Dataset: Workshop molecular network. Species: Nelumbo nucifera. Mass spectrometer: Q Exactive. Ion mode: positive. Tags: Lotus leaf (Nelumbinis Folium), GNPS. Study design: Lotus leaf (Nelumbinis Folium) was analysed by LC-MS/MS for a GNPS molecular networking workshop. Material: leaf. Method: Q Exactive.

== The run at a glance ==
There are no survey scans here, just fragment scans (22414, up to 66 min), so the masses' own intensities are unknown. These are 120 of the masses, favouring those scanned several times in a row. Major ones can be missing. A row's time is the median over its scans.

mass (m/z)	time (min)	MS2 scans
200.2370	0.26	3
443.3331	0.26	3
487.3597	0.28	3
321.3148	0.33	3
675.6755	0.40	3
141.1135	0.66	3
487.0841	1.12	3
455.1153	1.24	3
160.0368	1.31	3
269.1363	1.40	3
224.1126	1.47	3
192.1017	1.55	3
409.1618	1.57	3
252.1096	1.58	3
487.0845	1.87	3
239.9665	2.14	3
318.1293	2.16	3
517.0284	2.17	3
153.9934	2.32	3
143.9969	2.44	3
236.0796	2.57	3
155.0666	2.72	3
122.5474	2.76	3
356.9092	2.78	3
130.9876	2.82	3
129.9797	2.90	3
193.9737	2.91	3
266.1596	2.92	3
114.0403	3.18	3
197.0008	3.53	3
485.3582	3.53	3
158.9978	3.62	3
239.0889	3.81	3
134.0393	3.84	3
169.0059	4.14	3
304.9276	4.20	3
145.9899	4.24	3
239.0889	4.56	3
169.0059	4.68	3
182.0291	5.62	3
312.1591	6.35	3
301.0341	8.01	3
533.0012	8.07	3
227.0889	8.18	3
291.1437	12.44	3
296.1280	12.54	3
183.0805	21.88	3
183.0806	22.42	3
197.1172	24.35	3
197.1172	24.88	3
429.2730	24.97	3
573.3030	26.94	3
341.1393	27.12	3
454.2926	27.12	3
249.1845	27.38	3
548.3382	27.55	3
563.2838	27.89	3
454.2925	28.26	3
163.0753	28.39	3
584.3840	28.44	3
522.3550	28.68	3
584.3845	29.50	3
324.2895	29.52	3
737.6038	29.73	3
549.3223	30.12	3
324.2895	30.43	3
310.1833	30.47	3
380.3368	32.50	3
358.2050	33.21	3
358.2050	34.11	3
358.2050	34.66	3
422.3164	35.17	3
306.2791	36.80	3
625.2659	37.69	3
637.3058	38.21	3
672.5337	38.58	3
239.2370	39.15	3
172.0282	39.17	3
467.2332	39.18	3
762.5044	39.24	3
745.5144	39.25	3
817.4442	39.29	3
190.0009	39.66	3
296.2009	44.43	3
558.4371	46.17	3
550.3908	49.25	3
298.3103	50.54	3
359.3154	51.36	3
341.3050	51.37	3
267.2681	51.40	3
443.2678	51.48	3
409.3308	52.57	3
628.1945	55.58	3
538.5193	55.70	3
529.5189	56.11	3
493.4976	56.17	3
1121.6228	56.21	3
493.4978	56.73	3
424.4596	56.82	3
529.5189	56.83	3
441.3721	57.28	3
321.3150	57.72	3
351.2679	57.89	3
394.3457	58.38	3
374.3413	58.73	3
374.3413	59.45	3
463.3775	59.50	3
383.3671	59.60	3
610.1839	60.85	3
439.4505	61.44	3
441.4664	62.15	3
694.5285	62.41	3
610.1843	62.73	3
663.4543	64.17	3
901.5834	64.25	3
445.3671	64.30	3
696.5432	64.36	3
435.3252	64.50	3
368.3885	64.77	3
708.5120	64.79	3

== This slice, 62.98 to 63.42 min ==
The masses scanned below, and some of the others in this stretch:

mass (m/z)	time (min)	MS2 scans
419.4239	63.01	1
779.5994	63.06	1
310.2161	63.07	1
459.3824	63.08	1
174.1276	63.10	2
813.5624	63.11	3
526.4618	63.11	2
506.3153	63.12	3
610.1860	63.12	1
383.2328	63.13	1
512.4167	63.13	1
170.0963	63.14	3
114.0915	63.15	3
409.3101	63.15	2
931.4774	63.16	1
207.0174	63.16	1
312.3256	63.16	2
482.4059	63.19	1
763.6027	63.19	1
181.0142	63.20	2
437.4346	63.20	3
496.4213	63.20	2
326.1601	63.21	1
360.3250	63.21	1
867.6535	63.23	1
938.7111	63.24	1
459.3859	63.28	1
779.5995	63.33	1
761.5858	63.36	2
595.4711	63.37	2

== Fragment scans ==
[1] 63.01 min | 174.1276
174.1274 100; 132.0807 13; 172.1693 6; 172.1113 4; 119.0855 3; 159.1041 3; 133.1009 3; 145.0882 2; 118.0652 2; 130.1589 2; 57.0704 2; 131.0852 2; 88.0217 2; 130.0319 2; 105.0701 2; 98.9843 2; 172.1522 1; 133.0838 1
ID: Neutral losses: C3H6 to 132.0807, C4H8 to 118.0652. Likely formula C12H15N ([M+H]+, ion C12H16N+).

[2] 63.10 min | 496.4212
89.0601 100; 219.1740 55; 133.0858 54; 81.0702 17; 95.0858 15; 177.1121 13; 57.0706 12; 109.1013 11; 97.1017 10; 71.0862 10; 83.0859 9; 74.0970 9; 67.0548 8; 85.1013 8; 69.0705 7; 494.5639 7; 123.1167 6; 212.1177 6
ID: Low-mass fragments fit 133.0858 C6H13O3+, 109.1013 C8H13+, 95.0858 C7H11+, 89.0601 C4H9O2+, 81.0702 C6H9+. Often a marker: 133.0858 (polyethylene glycol unit), 89.0601 (polyethylene glycol unit); isomers are possible. Formula: undetermined. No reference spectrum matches.

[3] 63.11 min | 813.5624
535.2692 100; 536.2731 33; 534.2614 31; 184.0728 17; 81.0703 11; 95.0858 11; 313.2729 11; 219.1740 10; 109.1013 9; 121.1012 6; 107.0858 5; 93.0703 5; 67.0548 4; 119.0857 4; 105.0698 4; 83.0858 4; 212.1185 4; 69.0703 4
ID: Low-mass fragments fit 121.1012 C9H13+, 109.1013 C8H13+, 107.0858 C8H11+, 95.0858 C7H11+, 81.0703 C6H9+. Formula: undetermined. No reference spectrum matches.

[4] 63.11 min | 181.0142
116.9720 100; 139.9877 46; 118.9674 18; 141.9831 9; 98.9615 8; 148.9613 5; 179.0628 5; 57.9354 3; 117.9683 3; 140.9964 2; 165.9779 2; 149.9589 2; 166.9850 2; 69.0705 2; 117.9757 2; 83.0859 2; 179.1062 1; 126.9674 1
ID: Reads as inorganic or metal-containing ion.

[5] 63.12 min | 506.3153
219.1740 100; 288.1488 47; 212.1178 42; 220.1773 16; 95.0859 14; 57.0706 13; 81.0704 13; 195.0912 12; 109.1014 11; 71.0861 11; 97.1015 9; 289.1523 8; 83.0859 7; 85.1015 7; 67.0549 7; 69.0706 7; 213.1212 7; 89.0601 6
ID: Low-mass fragments fit 109.1014 C8H13+, 97.1015 C7H13+, 95.0859 C7H11+, 81.0704 C6H9+, 71.0861 C5H11+. Formula: undetermined. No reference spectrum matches.

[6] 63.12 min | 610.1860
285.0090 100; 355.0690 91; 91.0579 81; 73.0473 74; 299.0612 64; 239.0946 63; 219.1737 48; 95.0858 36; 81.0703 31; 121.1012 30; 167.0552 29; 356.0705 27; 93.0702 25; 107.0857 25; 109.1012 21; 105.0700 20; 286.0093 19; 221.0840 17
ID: Low-mass fragments fit 121.1012 C9H13+, 107.0857 C8H11+, 95.0858 C7H11+, 93.0702 C7H9+, 81.0703 C6H9+. Formula: undetermined. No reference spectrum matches.

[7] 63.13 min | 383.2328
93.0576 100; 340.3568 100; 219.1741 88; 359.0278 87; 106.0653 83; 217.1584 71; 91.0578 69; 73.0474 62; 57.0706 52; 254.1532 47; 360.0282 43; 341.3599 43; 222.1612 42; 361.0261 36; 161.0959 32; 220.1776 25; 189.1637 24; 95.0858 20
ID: Low-mass fragments fit 161.0959 C11H13O+, 106.0653 C7H8N+, 95.0858 C7H11+. Formula: undetermined. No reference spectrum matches.

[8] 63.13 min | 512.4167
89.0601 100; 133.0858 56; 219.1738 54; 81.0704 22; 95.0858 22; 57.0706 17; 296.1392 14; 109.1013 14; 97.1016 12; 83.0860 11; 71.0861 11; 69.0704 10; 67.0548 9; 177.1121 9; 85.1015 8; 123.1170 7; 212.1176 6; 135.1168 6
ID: Fragments: 133.0858 C6H13O3+, 89.0601 C4H9O2+. Ion formula probably C26H58NO8+.
Possible structures for C26H54O8 [M+NH4]+ (probability):
Dodecylheptaglycol, CCCCCCCCCCCCOCCOCCOCCOCCOCCOCCOCCO (0.35)
not listed (0.65)

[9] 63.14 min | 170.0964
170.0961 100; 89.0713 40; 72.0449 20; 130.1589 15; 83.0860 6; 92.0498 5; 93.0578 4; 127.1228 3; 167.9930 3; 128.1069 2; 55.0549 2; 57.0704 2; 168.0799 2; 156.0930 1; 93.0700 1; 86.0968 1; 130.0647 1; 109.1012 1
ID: Neutral losses: C6H6 to 92.0498. Peaks explained: 92.0498 C6H6N+, 55.0549 C4H7+. Composition C12H12N+; not identified further.

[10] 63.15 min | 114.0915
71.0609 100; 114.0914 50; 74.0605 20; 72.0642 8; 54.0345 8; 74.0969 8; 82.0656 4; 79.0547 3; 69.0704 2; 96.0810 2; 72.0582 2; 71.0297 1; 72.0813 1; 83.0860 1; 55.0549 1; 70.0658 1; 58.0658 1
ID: Fragment formulas: 74.0605 C3H8NO+, 54.0345 C3H4N+. Likely formula C6H11NO ([M+H]+, ion C6H12NO+). Some main peaks are unassigned, so the spectrum may be mixed.

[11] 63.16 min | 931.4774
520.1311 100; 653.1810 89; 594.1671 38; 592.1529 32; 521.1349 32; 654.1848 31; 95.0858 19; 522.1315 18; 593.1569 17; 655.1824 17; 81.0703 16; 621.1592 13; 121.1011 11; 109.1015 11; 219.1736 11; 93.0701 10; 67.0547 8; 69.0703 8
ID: Low-mass fragments fit 121.1011 C9H13+, 109.1015 C8H13+, 95.0858 C7H11+, 93.0701 C7H9+, 81.0703 C6H9+. Formula: undetermined. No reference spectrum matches.

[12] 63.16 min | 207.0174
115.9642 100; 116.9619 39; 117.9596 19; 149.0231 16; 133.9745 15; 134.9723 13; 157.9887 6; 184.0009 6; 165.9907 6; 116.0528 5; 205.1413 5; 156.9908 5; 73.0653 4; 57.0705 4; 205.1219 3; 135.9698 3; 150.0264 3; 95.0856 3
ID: Reads as inorganic or metal-containing ion.

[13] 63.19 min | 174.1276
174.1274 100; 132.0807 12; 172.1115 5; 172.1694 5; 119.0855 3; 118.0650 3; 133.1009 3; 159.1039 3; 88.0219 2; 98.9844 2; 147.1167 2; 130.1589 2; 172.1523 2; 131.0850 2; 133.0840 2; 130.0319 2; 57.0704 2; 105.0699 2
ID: Neutral losses: HCN to 147.1167, C3H6 to 132.0807, C4H8 to 118.0650. Assigned product ions: 132.0807 C9H10N+, 119.0855 C9H11+, 118.0650 C8H8N+. Likely formula C12H15N ([M+H]+, ion C12H16N+).

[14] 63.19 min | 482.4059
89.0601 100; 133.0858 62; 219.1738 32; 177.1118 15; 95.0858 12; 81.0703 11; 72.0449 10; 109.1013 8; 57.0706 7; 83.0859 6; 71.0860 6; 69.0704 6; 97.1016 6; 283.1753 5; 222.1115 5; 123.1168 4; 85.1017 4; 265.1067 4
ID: Assigned product ions: 219.1738 C15H23O+, 109.1013 C8H13+, 95.0858 C7H11+, 83.0859 C6H11+, 81.0703 C6H9+, 57.0706 C4H9+. Likely formula C25H52O7 ([M+NH4]+, ion C25H56NO7+). Likely class: Organooxygen compounds.
Possible structures for C25H52O7 [M+NH4]+ (probability):
CCCCCCCCCCCCCOCCOCCOCCOCCOCCOCCO (0.21)
CCCCCCCCCCCC(C)OCCOCCOCCOCCOCCOCCO (in silico) (0.12)
CC(C)CCCCCCCCCCOCCOCCOCCOCCOCCOCCO (0.03)
not listed (0.64)

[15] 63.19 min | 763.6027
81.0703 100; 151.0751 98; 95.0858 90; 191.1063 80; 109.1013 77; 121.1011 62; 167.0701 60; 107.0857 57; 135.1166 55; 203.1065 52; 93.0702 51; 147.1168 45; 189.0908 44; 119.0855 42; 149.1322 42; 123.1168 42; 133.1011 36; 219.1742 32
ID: [2M+Na]+ of C22H42O4; a weak lead is Di(2-ethylhexyl) adipate, CCCCC(CC)COC(=O)CCCCC(=O)OCC(CC)CCCC or something close to it. This ion alone may not settle the call.

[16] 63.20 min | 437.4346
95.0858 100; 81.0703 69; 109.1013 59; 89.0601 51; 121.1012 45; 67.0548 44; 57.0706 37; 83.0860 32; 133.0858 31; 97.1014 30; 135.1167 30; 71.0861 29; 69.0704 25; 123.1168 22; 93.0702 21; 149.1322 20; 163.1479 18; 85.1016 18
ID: Low-mass fragments fit 121.1012 C9H13+, 109.1013 C8H13+, 95.0858 C7H11+, 89.0601 C4H9O2+, 81.0703 C6H9+. Often a marker: 89.0601 (polyethylene glycol unit); isomers are possible. Formula: undetermined. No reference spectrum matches.

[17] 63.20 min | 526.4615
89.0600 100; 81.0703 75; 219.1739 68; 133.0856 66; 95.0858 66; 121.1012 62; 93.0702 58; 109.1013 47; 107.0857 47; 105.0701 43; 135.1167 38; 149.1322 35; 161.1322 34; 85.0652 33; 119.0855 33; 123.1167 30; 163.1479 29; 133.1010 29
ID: Low-mass fragments fit 133.0856 C6H13O3+, 121.1012 C9H13+, 95.0858 C7H11+, 89.0600 C4H9O2+, 81.0703 C6H9+. Often a marker: 133.0856 (polyethylene glycol unit), 89.0600 (polyethylene glycol unit); isomers are possible. Formula: undetermined. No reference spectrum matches.

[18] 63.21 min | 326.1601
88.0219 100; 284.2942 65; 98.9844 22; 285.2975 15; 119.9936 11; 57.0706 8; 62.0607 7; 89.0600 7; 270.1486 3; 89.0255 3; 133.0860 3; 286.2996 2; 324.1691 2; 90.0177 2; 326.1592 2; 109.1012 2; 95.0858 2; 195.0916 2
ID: Fragments: 119.9936 C3H6NS2+, 88.0219 C3H6NS+, 62.0607 C2H8NO+, 57.0706 C4H9+. Likely formula C17H27NOS2 ([M+H]+, ion C17H28NOS2+).
Possible structures for C17H27NOS2 [M+H]+ (probability):
CN(C)C(=S)Sc1cc(C(C)(C)C)c(O)c(C(C)(C)C)c1 (0.59)
not listed (0.41)

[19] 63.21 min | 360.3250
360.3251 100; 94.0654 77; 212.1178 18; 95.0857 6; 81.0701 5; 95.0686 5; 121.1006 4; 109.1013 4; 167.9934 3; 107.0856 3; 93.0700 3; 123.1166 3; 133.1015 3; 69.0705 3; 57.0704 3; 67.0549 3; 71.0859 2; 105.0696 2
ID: Fragment formulas: 95.0857 C7H11+, 94.0654 C6H8N+. Likely formula C24H41NO ([M+H]+, ion C24H42NO+).
Possible structures for C24H41NO [M+H]+ (probability):
N-phenyloctadecanamide, CCCCCCCCCCCCCCCCCC(=O)Nc1ccccc1 (0.23)
not listed (0.77)

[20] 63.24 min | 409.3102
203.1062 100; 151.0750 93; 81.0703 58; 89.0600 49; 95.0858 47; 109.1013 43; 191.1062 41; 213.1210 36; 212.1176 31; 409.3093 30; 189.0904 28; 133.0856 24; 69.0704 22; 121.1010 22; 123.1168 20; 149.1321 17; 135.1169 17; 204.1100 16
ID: Low-mass fragments fit 133.0856 C6H13O3+, 109.1013 C8H13+, 95.0858 C7H11+, 89.0600 C4H9O2+, 81.0703 C6H9+. Often a marker: 133.0856 (polyethylene glycol unit), 89.0600 (polyethylene glycol unit); isomers are possible. Formula: undetermined. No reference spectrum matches.

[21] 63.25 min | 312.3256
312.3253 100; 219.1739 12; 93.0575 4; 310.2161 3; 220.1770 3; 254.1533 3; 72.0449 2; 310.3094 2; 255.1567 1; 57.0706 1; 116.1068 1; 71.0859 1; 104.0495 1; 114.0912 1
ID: Peaks explained: 116.1068 C6H14NO+, 114.0912 C6H12NO+, 72.0449 C3H6NO+, 71.0859 C5H11+, 57.0706 C4H9+. Likely formula C20H41NO ([M+H]+, ion C20H42NO+).

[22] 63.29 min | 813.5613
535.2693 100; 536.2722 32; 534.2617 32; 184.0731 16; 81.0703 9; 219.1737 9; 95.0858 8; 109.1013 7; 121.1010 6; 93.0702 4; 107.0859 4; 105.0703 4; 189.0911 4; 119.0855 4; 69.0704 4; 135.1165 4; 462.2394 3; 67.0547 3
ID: Low-mass fragments fit 121.1010 C9H13+, 109.1013 C8H13+, 95.0858 C7H11+, 81.0703 C6H9+. Formula: undetermined. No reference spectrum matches.

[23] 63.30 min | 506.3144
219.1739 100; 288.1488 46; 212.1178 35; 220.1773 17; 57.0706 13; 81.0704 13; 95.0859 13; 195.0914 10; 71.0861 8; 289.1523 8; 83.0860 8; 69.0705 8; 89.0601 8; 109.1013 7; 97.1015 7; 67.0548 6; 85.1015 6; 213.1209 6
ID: Low-mass fragments fit 95.0859 C7H11+, 89.0601 C4H9O2+, 83.0860 C6H11+, 81.0704 C6H9+, 71.0861 C5H11+. Formula: undetermined. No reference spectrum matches.

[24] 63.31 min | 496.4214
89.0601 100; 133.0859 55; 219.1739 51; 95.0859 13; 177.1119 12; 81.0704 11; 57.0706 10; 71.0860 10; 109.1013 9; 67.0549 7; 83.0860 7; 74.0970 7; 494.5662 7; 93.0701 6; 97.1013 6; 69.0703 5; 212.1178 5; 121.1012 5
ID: Low-mass fragments fit 133.0859 C6H13O3+, 95.0859 C7H11+, 89.0601 C4H9O2+, 81.0704 C6H9+, 71.0860 C5H11+. Often a marker: 133.0859 (polyethylene glycol unit), 89.0601 (polyethylene glycol unit); isomers are possible. Formula: undetermined. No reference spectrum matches.

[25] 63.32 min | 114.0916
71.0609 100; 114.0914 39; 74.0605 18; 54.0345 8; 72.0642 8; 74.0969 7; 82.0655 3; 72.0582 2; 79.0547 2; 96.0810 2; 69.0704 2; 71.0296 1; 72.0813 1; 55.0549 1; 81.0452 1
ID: Assigned ions: 74.0605 C3H8NO+, 54.0345 C3H4N+. Likely formula C6H11NO ([M+H]+, ion C6H12NO+). Some main peaks are unassigned, so the spectrum may be mixed.

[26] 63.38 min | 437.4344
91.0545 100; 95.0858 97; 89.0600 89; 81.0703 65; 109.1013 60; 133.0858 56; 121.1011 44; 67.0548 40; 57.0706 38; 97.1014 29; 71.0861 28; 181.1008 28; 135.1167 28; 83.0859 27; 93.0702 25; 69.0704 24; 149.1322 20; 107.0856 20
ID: Low-mass fragments fit 109.1013 C8H13+, 95.0858 C7H11+, 91.0545 C7H7+, 89.0600 C4H9O2+, 81.0703 C6H9+. Often a marker: 91.0545 (benzyl or tropylium), 89.0600 (polyethylene glycol unit); isomers are possible. Formula: undetermined. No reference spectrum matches.

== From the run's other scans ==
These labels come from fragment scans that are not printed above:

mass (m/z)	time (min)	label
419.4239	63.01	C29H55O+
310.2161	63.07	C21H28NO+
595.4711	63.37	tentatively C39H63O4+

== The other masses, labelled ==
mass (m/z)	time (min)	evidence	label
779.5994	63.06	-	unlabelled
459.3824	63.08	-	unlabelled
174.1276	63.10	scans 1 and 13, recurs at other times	probably C12H15N [M+H]+ (perhaps background, or a peak's tail)
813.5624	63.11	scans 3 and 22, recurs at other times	unlabelled (perhaps background, or a peak's tail)
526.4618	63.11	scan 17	unlabelled
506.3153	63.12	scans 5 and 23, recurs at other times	unlabelled (perhaps background, or a peak's tail)
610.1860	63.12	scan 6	unlabelled
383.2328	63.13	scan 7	unlabelled
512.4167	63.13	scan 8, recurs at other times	tentatively C26H58NO8+ (perhaps background, or a peak's tail)
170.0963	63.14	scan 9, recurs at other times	probably C12H12N+ (perhaps background, or a peak's tail)
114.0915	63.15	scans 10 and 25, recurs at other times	probably C6H11NO [M+H]+ (the spectrum may be mixed) (perhaps background, or a peak's tail)
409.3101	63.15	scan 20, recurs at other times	unlabelled (perhaps background, or a peak's tail)
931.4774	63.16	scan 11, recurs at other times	unlabelled (perhaps background, or a peak's tail)
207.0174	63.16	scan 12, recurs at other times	probably an inorganic or metal-containing ion (perhaps background, or a peak's tail)
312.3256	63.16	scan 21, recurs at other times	probably C20H41NO [M+H]+ (perhaps background, or a peak's tail)
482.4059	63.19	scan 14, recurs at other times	probably C25H52O7 [M+NH4]+ (perhaps background, or a peak's tail)
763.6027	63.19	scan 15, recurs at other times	tentatively Di(2-ethylhexyl) adipate or an isomer, C22H42O4 [2M+Na]+, usually a lab contaminant (perhaps background, or a peak's tail)
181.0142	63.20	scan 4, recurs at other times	probably an inorganic or metal-containing ion (perhaps background, or a peak's tail)
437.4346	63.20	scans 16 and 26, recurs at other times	unlabelled (perhaps background, or a peak's tail)
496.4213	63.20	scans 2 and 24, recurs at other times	unlabelled (perhaps background, or a peak's tail)
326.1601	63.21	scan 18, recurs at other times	probably C17H27NOS2 [M+H]+ (perhaps background, or a peak's tail)
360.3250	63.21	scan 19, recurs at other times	probably C24H41NO [M+H]+ (perhaps background, or a peak's tail)
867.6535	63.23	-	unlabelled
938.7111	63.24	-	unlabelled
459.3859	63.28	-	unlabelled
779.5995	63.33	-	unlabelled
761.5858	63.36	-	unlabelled